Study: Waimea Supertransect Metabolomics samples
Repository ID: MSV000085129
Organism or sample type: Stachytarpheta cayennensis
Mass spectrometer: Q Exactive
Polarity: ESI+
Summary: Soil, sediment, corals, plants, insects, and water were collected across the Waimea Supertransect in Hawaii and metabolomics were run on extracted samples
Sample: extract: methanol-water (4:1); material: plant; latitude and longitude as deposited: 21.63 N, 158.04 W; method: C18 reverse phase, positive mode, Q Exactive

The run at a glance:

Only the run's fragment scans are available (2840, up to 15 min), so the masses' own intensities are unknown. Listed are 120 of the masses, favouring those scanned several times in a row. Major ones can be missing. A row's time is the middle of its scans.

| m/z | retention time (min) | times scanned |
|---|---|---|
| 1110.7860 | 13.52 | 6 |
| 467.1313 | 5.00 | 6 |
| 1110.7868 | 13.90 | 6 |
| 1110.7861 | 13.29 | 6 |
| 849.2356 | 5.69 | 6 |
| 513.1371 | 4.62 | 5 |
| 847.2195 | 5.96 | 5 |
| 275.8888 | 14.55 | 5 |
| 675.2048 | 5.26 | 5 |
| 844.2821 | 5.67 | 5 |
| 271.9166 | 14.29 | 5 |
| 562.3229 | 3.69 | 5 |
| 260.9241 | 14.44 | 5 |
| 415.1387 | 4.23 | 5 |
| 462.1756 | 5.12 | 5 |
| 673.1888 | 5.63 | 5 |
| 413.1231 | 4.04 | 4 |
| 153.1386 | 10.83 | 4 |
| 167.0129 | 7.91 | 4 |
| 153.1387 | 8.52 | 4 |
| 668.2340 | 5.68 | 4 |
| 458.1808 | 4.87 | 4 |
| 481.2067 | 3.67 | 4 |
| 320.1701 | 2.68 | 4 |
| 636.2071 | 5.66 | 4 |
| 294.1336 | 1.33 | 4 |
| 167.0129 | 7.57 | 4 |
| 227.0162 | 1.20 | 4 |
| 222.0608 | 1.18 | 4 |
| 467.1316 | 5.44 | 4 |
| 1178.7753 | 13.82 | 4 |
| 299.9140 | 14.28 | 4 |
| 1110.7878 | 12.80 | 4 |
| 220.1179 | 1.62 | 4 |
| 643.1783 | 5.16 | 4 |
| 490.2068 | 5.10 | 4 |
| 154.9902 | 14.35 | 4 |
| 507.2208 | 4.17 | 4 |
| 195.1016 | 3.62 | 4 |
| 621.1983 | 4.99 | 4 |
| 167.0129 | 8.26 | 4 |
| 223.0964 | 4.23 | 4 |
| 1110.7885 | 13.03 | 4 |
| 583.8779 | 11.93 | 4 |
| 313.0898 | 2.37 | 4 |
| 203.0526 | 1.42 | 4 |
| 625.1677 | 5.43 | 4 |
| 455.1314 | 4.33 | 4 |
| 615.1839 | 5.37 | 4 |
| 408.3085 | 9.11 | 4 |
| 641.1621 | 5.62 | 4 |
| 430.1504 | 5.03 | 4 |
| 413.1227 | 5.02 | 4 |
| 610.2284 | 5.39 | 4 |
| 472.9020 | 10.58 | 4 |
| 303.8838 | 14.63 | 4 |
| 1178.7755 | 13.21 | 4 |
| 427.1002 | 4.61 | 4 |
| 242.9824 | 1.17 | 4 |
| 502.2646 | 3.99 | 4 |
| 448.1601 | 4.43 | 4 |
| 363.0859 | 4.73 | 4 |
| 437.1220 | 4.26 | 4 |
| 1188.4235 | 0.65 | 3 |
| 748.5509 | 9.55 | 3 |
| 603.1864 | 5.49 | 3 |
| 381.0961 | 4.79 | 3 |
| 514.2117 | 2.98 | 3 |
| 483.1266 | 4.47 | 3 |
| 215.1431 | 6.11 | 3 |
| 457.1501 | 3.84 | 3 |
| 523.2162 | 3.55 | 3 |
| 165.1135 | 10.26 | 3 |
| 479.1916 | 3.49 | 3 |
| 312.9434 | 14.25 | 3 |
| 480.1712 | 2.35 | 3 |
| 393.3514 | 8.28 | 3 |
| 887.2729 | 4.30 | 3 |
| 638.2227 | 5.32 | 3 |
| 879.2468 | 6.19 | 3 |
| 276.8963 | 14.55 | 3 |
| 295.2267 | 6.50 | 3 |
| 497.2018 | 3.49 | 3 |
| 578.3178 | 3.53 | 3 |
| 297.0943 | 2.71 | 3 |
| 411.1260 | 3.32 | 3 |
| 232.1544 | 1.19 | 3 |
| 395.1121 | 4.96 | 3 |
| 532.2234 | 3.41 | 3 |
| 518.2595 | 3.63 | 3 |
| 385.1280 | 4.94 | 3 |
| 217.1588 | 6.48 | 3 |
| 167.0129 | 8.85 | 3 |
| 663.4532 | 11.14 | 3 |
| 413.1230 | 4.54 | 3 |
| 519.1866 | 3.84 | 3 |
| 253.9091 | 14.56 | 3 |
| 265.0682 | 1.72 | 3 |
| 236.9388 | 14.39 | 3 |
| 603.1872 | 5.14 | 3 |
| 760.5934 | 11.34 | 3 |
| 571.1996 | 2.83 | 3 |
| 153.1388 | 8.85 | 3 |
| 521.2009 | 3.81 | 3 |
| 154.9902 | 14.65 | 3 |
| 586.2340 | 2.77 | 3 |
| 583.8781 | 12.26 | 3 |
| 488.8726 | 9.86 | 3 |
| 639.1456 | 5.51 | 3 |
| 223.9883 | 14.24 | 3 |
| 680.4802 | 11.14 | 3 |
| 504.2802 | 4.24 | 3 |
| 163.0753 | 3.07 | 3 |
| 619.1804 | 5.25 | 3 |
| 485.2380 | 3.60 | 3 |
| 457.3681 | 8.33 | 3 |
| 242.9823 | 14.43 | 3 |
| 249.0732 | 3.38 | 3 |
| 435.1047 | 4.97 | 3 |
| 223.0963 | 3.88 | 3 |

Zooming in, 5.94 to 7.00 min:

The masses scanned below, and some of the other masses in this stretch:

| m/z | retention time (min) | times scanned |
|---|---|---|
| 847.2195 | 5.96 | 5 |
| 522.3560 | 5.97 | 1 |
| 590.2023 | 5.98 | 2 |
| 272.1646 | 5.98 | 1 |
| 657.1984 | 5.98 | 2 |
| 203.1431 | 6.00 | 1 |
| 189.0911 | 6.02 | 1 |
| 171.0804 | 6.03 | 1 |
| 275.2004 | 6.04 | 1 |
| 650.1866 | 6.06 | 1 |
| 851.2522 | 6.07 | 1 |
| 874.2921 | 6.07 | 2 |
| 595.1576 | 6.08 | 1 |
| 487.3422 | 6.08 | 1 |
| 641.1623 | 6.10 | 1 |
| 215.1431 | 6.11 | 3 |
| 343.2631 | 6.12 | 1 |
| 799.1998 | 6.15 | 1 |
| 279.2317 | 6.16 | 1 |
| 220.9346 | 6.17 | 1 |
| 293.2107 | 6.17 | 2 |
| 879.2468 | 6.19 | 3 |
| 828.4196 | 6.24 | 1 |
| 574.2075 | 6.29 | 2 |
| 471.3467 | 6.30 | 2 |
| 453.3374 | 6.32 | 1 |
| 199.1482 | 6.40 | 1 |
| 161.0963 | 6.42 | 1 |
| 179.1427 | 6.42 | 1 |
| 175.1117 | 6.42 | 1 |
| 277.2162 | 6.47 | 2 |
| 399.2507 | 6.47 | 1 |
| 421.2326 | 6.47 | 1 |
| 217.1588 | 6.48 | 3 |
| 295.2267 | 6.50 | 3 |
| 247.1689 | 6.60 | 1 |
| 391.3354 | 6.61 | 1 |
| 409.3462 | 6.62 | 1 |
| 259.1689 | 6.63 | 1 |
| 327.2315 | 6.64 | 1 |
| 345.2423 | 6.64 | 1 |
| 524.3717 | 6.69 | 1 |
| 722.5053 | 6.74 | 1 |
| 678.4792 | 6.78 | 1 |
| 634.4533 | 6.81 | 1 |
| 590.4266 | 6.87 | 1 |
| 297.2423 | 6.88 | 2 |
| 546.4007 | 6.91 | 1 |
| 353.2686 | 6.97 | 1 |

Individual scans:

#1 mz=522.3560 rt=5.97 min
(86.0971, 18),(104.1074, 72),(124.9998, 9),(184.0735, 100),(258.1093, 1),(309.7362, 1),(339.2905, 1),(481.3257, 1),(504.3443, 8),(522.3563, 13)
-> [M+H]+ of LPC 18:1, C26H52NO7P (rule-based lipid annotation). The chain is known only by its carbons and double bonds.

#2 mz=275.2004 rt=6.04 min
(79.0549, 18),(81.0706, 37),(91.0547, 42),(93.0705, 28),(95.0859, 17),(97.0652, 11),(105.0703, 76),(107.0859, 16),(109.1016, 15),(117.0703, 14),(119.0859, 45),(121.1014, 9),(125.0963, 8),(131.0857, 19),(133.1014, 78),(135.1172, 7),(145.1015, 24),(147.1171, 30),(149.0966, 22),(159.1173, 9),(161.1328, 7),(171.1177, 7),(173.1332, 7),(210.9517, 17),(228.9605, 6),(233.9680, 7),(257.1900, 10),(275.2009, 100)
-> Composition C18H27O2+; not identified further. Estimated probability 1.00. Likely class: Fatty Acyls.

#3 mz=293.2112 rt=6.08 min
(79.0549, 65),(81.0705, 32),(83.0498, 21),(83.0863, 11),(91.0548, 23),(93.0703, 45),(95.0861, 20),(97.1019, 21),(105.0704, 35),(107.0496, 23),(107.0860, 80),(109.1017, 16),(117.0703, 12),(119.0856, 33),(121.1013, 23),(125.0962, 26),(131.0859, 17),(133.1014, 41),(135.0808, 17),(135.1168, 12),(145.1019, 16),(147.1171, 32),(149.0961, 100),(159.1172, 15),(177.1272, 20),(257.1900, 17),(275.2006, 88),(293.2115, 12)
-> Composition C18H29O3+; not identified further. Estimated probability 1.00. Likely class: Fatty Acyls.

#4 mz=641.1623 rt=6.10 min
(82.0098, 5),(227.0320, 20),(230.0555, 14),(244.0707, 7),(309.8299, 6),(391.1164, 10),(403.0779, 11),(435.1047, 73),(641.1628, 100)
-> Likely formula C33H30O12 ([M+Na]+, ion C33H30NaO12+). Estimated probability 0.88.

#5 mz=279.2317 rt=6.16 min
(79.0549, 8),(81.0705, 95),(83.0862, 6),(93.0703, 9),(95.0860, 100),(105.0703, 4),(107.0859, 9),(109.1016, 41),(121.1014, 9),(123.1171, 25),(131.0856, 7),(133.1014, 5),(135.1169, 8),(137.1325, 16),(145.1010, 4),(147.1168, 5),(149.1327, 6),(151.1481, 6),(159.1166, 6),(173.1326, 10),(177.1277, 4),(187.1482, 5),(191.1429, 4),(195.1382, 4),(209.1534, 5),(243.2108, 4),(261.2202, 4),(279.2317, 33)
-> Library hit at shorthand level: FA 18:3 | C18H30O2 | [M+H]+. Double-bond position and branching are not determined. Belongs to fatty acid.

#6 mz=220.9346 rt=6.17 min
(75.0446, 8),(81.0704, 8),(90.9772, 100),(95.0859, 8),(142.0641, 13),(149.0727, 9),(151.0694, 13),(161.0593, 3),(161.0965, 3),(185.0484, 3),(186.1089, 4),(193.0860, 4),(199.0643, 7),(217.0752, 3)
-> No confident formula. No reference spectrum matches.

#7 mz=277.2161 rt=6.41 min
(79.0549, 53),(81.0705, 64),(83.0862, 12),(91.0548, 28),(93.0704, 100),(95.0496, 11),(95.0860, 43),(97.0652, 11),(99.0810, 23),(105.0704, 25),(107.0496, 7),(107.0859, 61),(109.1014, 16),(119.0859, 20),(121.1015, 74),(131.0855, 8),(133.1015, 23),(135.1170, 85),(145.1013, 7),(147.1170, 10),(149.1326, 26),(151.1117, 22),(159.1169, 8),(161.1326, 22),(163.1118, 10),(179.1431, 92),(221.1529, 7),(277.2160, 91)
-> Composition C18H29O2+; not identified further. Estimated probability 1.00.

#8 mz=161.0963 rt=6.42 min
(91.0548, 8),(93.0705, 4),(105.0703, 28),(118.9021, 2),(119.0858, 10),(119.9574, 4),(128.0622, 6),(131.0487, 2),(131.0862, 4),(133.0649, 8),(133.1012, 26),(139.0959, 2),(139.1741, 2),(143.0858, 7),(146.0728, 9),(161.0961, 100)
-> Composition C11H13O+; not identified further. Estimated probability 1.00.

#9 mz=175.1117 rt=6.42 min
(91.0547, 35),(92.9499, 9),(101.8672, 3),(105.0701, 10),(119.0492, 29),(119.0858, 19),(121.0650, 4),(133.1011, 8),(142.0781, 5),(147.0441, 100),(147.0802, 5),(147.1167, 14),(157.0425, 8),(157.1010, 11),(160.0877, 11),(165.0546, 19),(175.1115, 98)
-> Neutral losses: H2O to 157.1010, CO to 147.1167, C4H8 to 119.0492. Composition C12H15O+; not identified further.

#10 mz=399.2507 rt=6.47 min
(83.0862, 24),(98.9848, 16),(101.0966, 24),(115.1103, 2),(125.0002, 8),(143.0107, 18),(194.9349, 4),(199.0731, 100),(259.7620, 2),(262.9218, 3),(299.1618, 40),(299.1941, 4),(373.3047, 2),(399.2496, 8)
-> [M+H]+ of Tri(butoxyethyl)phosphate (C18H39O7P); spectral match. CCCCOCCOP(=O)(OCCOCCCC)OCCOCCCC Stereochemistry is not determined. Class: Organic acids and derivatives / Organic phosphoric acids and derivatives.

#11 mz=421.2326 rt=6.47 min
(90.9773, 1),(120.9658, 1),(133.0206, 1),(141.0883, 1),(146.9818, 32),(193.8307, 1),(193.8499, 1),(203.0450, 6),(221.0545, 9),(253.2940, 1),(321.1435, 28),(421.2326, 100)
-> Elutes with scan 10, and the two masses fit one molecule, C18H39O7P, as [M+H]+ there and [M+Na]+ here. So this ion is probably C18H39NaO7P+.
Ranked candidates for C18H39O7P [M+Na]+:
  Tri(butoxyethyl)phosphate, CCCCOCCOP(=O)(OCCOCCCC)OCCOCCCC, p=17%
  something else, p=83%

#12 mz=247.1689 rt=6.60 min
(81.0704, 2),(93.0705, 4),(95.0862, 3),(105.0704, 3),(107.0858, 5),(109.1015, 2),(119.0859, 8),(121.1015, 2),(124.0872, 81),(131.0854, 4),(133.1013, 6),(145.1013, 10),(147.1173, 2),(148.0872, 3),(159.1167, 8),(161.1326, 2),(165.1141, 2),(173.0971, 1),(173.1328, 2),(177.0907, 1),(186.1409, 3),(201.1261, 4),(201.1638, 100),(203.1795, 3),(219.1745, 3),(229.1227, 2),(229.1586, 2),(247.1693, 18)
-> Composition C16H23O2+; not identified further. Another ion of the same compound would help confirm this. Estimated probability 0.90.

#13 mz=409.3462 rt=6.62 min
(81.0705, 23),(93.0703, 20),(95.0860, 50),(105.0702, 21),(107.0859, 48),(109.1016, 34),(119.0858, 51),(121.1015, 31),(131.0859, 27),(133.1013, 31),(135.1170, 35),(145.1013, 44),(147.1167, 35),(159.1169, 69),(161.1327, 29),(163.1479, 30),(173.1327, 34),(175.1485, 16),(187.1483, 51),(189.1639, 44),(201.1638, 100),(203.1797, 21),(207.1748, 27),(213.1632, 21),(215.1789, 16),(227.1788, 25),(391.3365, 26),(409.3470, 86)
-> Composition C29H45O+; not identified further. Estimated probability 1.00.

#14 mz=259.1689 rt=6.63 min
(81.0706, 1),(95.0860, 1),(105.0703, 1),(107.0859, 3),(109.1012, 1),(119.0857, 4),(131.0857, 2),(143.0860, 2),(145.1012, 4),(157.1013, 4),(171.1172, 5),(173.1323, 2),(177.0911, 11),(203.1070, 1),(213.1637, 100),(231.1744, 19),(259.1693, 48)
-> Composition C17H23O2+; not identified further. Estimated probability 0.99.

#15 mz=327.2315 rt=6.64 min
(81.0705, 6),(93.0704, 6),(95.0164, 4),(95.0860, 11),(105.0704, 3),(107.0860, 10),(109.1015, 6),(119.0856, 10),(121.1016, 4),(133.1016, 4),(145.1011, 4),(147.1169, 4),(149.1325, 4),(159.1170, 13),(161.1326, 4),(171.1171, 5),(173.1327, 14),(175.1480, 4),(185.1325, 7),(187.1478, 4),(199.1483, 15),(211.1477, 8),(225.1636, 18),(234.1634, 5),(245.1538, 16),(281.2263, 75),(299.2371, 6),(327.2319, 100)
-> Composition C22H31O2+; not identified further. Estimated probability 0.99.

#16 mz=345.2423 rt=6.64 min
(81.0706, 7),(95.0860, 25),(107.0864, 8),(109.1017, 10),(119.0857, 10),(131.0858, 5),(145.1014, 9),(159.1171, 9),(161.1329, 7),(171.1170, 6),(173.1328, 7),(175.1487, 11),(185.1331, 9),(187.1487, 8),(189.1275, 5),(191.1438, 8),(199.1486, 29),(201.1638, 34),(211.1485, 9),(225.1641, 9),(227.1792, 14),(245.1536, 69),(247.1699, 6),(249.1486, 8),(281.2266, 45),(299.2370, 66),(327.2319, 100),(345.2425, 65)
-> Composition C22H33O3+; not identified further. Estimated probability 0.99.

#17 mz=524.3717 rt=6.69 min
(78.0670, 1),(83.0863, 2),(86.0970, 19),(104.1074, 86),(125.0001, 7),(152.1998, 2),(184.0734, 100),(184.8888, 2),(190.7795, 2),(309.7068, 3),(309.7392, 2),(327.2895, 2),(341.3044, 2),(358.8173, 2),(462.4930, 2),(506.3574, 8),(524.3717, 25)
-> lysophosphatidylcholine; LPC 18:0; C26H54NO7P; [M+H]+.

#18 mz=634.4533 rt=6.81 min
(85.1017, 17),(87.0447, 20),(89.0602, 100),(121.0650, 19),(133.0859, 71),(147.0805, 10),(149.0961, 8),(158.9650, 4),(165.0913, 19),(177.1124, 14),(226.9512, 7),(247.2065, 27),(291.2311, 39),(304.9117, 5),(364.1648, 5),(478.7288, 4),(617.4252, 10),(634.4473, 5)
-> Tentatively Nonoxynol-9, CCCCCCCCCc1ccc(OCCOCCOCCOCCOCCOCCOCCOCCOCCO)cc1 (C33H60O10, [M+NH4]+). Estimated probability 0.62. Likely class: Phenol ethers.
Ranked candidates for C33H60O10 [M+NH4]+:
  Nonoxynol-9, CCCCCCCCCc1ccc(OCCOCCOCCOCCOCCOCCOCCOCCOCCO)cc1, p=62%
  CCC(C)CCC(CC)c1ccc(OCCOCCOCCOCCOCCOCCOCCOCCOCCO)cc1, p=6%
  CCC(C)CC(C)(CC)c1ccc(OCCOCCOCCOCCOCCOCCOCCOCCOCCO)cc1, p=5%
  CCCCCCCCCc1ccccc1OCCOCCOCCOCCOCCOCCOCCOCCOCCO, p=3%
  something else, p=24%

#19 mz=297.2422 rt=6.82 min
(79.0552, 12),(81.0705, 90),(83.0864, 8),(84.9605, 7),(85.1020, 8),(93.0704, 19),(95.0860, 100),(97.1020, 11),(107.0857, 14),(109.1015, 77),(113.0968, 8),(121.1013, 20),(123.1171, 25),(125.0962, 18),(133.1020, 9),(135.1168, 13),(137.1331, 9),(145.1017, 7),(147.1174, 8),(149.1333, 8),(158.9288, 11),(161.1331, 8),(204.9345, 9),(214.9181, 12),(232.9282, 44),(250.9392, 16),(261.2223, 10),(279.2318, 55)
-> Composition C18H33O3+; not identified further. Estimated probability 1.00.

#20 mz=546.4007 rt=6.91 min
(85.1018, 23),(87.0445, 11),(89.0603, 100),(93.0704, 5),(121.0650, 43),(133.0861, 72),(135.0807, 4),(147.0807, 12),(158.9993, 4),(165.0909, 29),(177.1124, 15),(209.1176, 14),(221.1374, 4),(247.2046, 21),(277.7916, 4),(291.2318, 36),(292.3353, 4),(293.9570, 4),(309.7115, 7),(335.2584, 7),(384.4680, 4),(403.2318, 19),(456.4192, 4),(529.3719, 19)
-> Tentatively CCCCCCCCCc1ccc(OCCOCCOCCOCCOCCOCCOCCO)cc1 or a related isomer (C29H52O8, [M+NH4]+). Estimated probability 0.52. Likely class: Benzene and substituted derivatives.
Ranked candidates for C29H52O8 [M+NH4]+:
  CCCCCCCCCc1ccc(OCCOCCOCCOCCOCCOCCOCCO)cc1, p=22%
  CCCCCCC(C)(C)c1ccc(OCCOCCOCCOCCOCCOCCOCCO)cc1, p=18%
  something else, p=60%

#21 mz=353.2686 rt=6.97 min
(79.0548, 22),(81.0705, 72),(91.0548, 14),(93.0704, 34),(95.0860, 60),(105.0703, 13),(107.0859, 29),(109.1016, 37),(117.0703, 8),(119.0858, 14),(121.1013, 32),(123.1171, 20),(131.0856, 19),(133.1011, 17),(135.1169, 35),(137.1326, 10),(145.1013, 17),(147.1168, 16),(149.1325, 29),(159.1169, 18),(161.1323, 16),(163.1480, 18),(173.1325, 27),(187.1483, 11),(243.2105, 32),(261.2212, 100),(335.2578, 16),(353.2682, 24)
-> [M+H]+ of MG 18:3, C21H36O4. Estimated probability 0.93.

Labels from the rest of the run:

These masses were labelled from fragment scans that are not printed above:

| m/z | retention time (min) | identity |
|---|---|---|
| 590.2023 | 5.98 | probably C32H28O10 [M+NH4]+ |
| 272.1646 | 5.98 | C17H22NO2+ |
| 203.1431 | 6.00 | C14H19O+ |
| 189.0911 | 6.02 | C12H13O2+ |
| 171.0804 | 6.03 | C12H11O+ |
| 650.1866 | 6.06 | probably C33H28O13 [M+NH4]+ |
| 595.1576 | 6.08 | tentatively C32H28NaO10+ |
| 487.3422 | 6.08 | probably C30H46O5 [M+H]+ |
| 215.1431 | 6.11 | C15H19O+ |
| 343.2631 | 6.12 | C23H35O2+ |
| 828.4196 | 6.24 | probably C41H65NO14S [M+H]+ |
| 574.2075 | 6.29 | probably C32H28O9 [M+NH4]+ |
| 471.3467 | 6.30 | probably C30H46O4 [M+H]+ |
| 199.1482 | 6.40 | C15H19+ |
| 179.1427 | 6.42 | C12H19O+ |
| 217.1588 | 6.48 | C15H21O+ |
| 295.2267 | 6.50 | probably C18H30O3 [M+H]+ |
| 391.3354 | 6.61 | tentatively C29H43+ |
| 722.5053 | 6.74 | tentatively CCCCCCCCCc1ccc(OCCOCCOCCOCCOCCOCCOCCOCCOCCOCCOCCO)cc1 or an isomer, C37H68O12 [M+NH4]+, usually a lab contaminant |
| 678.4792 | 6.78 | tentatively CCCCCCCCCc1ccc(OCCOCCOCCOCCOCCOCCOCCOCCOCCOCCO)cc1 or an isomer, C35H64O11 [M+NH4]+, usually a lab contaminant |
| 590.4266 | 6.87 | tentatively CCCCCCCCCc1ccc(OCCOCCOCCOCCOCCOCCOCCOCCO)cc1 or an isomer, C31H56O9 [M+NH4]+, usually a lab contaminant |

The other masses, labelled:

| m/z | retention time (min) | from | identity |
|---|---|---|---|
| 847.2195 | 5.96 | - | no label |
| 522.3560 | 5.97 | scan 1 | LPC 18:1, C26H52NO7P [M+H]+ |
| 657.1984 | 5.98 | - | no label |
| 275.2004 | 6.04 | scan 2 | C18H27O2+ |
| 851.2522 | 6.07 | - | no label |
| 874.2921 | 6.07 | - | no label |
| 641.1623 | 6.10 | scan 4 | probably C33H30O12 [M+Na]+ |
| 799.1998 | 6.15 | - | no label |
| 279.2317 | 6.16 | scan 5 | putatively FA 18:3, C18H30O2 [M+H]+ |
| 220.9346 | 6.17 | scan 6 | no label |
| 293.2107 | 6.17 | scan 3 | C18H29O3+ |
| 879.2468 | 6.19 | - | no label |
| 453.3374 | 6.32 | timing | probably [M+H-H2O]+ of the molecule that gives 471.3467 (C30H46O4) |
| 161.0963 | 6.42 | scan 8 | C11H13O+ |
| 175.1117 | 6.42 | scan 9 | probably C12H15O+ |
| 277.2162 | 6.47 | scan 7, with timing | probably [M+H-H2O]+ of the molecule that gives 295.2267 (C18H30O3) |
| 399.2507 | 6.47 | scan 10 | putatively Tri(butoxyethyl)phosphate, C18H39O7P [M+H]+, usually a lab contaminant |
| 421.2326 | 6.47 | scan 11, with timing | probably [M+Na]+ of the molecule that gives 399.2507 (putatively Tri(butoxyethyl)phosphate), usually a lab contaminant |
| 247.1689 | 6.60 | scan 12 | probably C16H23O2+ |
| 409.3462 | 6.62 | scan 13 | C29H45O+ |
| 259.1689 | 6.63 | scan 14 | C17H23O2+ |
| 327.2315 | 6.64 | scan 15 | C22H31O2+ |
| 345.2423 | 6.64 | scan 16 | C22H33O3+ |
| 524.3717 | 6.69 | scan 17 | LPC 18:0, C26H54NO7P [M+H]+ |
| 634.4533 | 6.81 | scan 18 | tentatively Nonoxynol-9, C33H60O10 [M+NH4]+, usually a lab contaminant |
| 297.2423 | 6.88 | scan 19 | C18H33O3+ |
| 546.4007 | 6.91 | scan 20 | tentatively CCCCCCCCCc1ccc(OCCOCCOCCOCCOCCOCCOCCO)cc1 or an isomer, C29H52O8 [M+NH4]+, usually a lab contaminant |
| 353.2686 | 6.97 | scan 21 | MG 18:3, C21H36O4 [M+H]+ |

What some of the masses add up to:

- At 6.30 min, 2 masses probably come from one molecule, C30H46O4: 471.3467 [M+H]+ and 453.3374 [M+H-H2O]+.
- At 6.47 min, 2 masses probably come from one molecule, putatively Tri(butoxyethyl)phosphate (C18H39O7P), usually a lab contaminant: 399.2507 [M+H]+ and 421.2326 [M+Na]+.
- At 6.50 min, 2 masses probably come from one molecule, C18H30O3: 295.2267 [M+H]+ and 277.2162 [M+H-H2O]+.